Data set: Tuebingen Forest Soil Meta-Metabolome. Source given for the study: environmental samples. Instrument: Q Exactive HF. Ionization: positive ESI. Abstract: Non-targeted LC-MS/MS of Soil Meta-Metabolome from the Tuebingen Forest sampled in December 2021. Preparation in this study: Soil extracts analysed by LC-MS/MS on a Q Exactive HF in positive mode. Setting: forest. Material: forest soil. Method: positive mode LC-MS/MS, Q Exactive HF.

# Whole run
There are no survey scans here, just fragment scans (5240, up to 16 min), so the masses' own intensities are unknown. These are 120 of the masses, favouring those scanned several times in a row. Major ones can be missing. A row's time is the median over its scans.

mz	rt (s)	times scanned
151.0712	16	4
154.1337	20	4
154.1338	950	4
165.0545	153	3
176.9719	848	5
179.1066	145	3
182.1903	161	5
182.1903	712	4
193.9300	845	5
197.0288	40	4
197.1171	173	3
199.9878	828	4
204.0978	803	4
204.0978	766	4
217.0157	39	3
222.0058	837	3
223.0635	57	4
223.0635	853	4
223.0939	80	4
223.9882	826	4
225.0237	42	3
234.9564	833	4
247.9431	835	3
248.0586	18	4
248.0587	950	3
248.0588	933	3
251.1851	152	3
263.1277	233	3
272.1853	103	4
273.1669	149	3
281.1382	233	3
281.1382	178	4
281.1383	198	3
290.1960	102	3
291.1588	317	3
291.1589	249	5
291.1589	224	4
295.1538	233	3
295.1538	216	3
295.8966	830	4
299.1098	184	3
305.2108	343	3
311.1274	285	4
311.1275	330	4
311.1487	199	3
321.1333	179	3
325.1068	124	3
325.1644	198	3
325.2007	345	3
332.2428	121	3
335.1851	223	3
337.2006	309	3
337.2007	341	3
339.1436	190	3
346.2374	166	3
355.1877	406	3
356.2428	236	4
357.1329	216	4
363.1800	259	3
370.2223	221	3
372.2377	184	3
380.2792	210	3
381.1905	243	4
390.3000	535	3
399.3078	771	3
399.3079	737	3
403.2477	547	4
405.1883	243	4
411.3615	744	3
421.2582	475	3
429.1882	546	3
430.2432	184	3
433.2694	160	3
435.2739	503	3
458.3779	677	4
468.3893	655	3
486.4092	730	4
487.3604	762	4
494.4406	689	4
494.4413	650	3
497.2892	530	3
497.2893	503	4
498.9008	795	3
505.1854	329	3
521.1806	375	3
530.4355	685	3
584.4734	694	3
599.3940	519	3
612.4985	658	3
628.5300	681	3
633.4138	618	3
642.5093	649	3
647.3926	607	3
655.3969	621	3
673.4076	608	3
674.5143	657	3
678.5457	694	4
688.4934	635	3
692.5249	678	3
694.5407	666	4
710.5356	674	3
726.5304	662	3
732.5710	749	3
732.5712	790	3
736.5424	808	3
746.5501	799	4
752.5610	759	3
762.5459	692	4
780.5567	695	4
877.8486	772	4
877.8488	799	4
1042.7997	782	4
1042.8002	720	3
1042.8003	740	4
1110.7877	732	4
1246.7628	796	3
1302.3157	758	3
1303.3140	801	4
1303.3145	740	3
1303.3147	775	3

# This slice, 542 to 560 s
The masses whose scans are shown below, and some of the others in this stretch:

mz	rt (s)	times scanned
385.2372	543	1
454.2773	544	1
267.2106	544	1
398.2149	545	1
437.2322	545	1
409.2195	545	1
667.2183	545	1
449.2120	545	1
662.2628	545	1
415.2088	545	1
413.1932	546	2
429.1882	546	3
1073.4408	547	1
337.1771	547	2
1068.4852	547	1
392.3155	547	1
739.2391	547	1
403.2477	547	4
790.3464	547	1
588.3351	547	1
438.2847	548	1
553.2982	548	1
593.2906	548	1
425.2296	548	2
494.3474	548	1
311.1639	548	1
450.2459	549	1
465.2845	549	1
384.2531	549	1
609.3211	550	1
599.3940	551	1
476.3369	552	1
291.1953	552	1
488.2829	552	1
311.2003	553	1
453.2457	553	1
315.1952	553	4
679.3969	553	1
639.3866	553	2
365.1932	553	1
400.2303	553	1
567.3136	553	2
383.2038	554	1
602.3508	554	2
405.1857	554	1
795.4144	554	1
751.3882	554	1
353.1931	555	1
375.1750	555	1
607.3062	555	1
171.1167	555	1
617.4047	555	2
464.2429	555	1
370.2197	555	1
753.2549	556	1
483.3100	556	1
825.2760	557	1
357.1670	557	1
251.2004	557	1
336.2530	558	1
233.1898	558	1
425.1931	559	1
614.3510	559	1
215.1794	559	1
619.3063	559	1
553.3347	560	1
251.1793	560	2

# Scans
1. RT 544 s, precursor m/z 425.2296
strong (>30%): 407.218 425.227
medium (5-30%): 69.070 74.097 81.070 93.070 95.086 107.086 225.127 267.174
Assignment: Fragments with one fitting formula: 107.086 C8H11+, 95.086 C7H11+, 93.070 C7H9+, 81.070 C6H9+, 74.097 C4H12N+.

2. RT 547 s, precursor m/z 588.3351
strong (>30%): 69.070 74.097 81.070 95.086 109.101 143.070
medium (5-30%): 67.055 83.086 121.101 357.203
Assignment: Fragments with one fitting formula: 143.070 C7H11O3+, 109.101 C8H13+, 95.086 C7H11+, 81.070 C6H9+, 74.097 C4H12N+.

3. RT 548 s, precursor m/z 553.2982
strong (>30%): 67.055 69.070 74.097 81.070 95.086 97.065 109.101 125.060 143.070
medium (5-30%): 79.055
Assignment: Fragments with one fitting formula: 143.070 C7H11O3+, 109.101 C8H13+, 97.065 C6H9O+, 95.086 C7H11+, 81.070 C6H9+.

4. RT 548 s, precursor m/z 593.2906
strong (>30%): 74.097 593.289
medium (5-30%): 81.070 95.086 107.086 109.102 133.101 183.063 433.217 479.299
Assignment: Fragments with one fitting formula: 109.102 C8H13+, 107.086 C8H11+, 95.086 C7H11+.

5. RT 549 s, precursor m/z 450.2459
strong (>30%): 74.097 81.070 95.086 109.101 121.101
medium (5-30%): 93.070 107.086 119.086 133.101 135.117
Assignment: Ranked ion formulas (unconfirmed): C22H37NNaO7+ 0.17. Fragments with one fitting formula: 109.101 C8H13+, 107.086 C8H11+, 95.086 C7H11+, 81.070 C6H9+, 74.097 C4H12N+.

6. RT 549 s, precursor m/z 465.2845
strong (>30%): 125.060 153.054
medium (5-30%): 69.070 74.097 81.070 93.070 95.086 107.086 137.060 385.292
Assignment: Fragments with one fitting formula: 153.054 C8H9O3+, 125.060 C7H9O2+, 95.086 C7H11+, 81.070 C6H9+, 74.097 C4H12N+.

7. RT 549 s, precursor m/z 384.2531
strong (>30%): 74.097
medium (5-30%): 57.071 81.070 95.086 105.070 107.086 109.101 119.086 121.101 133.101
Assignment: Tentative composition C24H34NO3+.

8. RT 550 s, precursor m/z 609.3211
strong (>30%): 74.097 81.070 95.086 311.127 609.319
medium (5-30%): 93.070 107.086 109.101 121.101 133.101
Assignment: Fragments with one fitting formula: 109.101 C8H13+, 107.086 C8H11+, 95.086 C7H11+, 81.070 C6H9+, 74.097 C4H12N+.

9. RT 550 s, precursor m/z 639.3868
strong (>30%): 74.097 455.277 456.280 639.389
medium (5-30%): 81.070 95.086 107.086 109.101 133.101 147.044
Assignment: Tentative composition C36H56NaO8+.

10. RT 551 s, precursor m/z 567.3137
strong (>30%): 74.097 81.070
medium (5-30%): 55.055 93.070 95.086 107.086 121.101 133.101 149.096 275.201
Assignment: Fragments with one fitting formula: 107.086 C8H11+, 95.086 C7H11+, 93.070 C7H9+, 81.070 C6H9+.

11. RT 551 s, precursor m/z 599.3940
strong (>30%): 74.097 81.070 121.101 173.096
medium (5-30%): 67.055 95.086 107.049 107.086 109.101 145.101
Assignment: Tentative composition C36H55O7+. This ion alone may not settle the call.

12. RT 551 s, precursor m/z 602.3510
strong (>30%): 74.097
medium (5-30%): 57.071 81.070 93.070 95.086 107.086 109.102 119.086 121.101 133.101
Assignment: Fragments with one fitting formula: 119.086 C9H11+, 109.102 C8H13+, 107.086 C8H11+, 95.086 C7H11+, 93.070 C7H9+.

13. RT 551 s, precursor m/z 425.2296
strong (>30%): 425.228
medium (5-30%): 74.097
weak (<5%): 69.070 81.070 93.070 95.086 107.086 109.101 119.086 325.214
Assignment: Ion C24H34NaO5+, likely [M+Na]+ of C24H34O5; structure open.

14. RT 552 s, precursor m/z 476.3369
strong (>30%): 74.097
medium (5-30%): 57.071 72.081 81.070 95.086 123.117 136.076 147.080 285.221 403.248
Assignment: Tentative composition C28H46NO5+.

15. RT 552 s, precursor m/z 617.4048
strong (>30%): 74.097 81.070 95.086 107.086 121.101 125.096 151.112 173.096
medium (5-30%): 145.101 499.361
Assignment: Tentative composition C36H57O8+.

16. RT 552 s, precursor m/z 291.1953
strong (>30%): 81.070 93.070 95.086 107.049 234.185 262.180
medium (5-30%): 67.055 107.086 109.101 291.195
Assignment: The ion is C18H27O3+.

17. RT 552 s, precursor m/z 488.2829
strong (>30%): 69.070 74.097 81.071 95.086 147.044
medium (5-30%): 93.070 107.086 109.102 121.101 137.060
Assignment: Fragments with one fitting formula: 137.060 C8H9O2+, 109.102 C8H13+, 107.086 C8H11+, 95.086 C7H11+, 93.070 C7H9+.

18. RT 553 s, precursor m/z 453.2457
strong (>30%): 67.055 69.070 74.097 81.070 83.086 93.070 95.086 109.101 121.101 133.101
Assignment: Fragments with one fitting formula: 109.101 C8H13+, 95.086 C7H11+, 93.070 C7H9+, 83.086 C6H11+, 81.070 C6H9+.

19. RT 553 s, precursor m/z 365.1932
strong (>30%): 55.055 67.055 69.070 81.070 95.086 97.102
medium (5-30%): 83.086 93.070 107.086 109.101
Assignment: Tentative composition C18H30NaO6+. The call may need more than this one scan.

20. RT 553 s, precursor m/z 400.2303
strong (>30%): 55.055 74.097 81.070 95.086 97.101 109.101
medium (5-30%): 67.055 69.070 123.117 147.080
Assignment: Fragments with one fitting formula: 123.117 C9H15+, 109.101 C8H13+, 97.101 C7H13+, 95.086 C7H11+, 81.070 C6H9+.

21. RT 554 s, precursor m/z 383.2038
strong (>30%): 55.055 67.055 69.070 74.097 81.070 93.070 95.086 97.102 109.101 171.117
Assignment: Fragments with one fitting formula: 109.101 C8H13+, 97.102 C7H13+, 95.086 C7H11+, 93.070 C7H9+, 81.070 C6H9+.

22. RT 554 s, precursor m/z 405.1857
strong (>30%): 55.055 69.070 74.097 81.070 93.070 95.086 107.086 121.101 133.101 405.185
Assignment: Fragments with one fitting formula: 107.086 C8H11+, 95.086 C7H11+, 93.070 C7H9+, 81.070 C6H9+.

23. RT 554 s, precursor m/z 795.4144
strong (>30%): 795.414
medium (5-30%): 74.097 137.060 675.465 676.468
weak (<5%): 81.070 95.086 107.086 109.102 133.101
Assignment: Fragments with one fitting formula: 137.060 C8H9O2+, 109.102 C8H13+, 107.086 C8H11+, 95.086 C7H11+, 81.070 C6H9+.

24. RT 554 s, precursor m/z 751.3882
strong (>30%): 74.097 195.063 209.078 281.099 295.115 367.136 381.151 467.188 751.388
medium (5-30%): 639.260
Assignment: Fragments with one fitting formula: 74.097 C4H12N+.

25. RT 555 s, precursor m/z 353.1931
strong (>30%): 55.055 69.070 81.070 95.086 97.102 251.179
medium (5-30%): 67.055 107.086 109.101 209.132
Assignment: Fragments with one fitting formula: 109.101 C8H13+, 107.086 C8H11+, 97.102 C7H13+, 95.086 C7H11+, 81.070 C6H9+.

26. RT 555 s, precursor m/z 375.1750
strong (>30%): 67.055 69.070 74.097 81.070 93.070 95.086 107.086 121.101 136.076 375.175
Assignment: Fragments with one fitting formula: 107.086 C8H11+, 95.086 C7H11+, 93.070 C7H9+, 81.070 C6H9+, 74.097 C4H12N+.

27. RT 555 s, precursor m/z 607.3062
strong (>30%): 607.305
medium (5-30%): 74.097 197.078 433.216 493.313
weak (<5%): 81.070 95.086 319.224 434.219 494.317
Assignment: Fragments with one fitting formula: 95.086 C7H11+, 81.070 C6H9+, 74.097 C4H12N+.

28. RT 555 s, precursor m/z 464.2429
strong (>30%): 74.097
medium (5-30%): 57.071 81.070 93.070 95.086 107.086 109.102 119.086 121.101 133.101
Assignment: Fragments with one fitting formula: 109.102 C8H13+, 107.086 C8H11+, 95.086 C7H11+, 93.070 C7H9+, 81.070 C6H9+.

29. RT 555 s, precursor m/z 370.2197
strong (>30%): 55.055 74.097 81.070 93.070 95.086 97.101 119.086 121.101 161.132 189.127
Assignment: Ranked ion formulas (unconfirmed): C23H32NOS+ 0.25. Fragments with one fitting formula: 161.132 C12H17+, 97.101 C7H13+, 95.086 C7H11+, 81.070 C6H9+, 74.097 C4H12N+.

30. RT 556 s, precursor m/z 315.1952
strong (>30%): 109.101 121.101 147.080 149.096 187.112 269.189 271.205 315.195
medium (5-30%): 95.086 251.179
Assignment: Ion C20H27O3+, likely [M+H]+ of C20H26O3; structure open.

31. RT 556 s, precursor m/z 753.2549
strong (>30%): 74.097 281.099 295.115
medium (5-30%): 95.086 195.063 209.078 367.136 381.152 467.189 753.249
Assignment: Fragments with one fitting formula: 95.086 C7H11+.

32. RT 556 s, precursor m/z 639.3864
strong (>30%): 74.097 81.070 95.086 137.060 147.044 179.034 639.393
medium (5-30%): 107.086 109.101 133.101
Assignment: Tentative composition C36H56NaO8+.

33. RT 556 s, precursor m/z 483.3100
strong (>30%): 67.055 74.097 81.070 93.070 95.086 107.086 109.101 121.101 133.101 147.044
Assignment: Tentative composition C30H43O5+. This ion alone may not settle the call.

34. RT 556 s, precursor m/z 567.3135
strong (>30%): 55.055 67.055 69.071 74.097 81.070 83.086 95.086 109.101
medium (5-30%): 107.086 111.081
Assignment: Fragments with one fitting formula: 109.101 C8H13+, 107.086 C8H11+, 95.086 C7H11+, 83.086 C6H11+, 81.070 C6H9+.

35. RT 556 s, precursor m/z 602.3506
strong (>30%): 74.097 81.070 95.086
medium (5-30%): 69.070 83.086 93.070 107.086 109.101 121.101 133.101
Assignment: Fragments with one fitting formula: 109.101 C8H13+, 107.086 C8H11+, 95.086 C7H11+, 93.070 C7H9+, 81.070 C6H9+.

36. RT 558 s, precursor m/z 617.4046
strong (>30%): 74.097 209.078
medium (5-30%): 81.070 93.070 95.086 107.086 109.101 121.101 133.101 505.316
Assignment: Tentative composition C36H57O8+.

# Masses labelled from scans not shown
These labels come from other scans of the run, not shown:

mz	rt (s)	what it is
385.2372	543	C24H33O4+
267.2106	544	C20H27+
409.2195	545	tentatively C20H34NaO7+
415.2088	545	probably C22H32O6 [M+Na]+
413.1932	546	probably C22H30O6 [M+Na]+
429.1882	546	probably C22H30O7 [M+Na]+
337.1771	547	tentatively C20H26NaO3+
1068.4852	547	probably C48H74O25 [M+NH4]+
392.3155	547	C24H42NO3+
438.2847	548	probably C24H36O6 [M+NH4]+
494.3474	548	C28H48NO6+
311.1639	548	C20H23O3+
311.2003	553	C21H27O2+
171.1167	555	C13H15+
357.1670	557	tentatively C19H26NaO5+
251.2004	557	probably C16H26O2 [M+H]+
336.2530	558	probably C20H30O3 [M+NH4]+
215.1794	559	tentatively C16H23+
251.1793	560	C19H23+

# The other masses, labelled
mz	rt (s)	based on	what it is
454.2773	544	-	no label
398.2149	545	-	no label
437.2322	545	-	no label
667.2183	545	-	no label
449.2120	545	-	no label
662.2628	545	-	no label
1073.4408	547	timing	probably [M+Na]+ of the molecule that gives 1068.4852 (C48H74O25)
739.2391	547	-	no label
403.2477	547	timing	probably [M+H]+ of the molecule that gives 425.2296 (C24H34O5)
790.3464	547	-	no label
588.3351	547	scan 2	no label
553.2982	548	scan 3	no label
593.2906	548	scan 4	no label
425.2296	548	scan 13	probably C24H34O5 [M+Na]+
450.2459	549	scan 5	no label
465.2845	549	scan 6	no label
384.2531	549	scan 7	tentatively C24H34NO3+
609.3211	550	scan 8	no label
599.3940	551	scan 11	tentatively C36H55O7+
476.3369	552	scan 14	tentatively C28H46NO5+
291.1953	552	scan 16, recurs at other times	C18H27O3+ (perhaps background, or a peak's tail)
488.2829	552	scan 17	no label
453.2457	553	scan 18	no label
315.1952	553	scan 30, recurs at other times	probably C20H26O3 [M+H]+ (perhaps background, or a peak's tail)
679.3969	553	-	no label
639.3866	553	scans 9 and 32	tentatively C36H56NaO8+
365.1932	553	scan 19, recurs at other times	tentatively C18H30NaO6+ (perhaps background, or a peak's tail)
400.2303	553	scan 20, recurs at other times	no label (perhaps background, or a peak's tail)
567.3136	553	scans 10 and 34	no label
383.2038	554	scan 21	no label
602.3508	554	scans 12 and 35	no label
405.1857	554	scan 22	no label
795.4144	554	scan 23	no label
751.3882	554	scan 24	no label
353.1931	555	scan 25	no label
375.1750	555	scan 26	no label
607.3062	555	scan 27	no label
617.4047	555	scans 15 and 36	tentatively C36H57O8+
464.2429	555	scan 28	no label
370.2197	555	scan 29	no label
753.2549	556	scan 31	no label
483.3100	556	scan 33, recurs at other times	tentatively C30H43O5+ (perhaps background, or a peak's tail)
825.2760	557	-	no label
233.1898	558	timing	probably [M+H-H2O]+ of the molecule that gives 251.2004 (C16H26O2)
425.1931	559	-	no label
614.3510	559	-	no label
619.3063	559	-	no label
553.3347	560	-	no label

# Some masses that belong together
- At 547 s, 2 masses probably come from one molecule, C48H74O25: 1068.4852 [M+NH4]+ and 1073.4408 [M+Na]+.
- At 548 s, 2 masses probably come from one molecule, C24H34O5: 425.2296 [M+Na]+ and 403.2477 [M+H]+.
- At 557 s, 2 masses probably come from one molecule, C16H26O2: 251.2004 [M+H]+ and 233.1898 [M+H-H2O]+.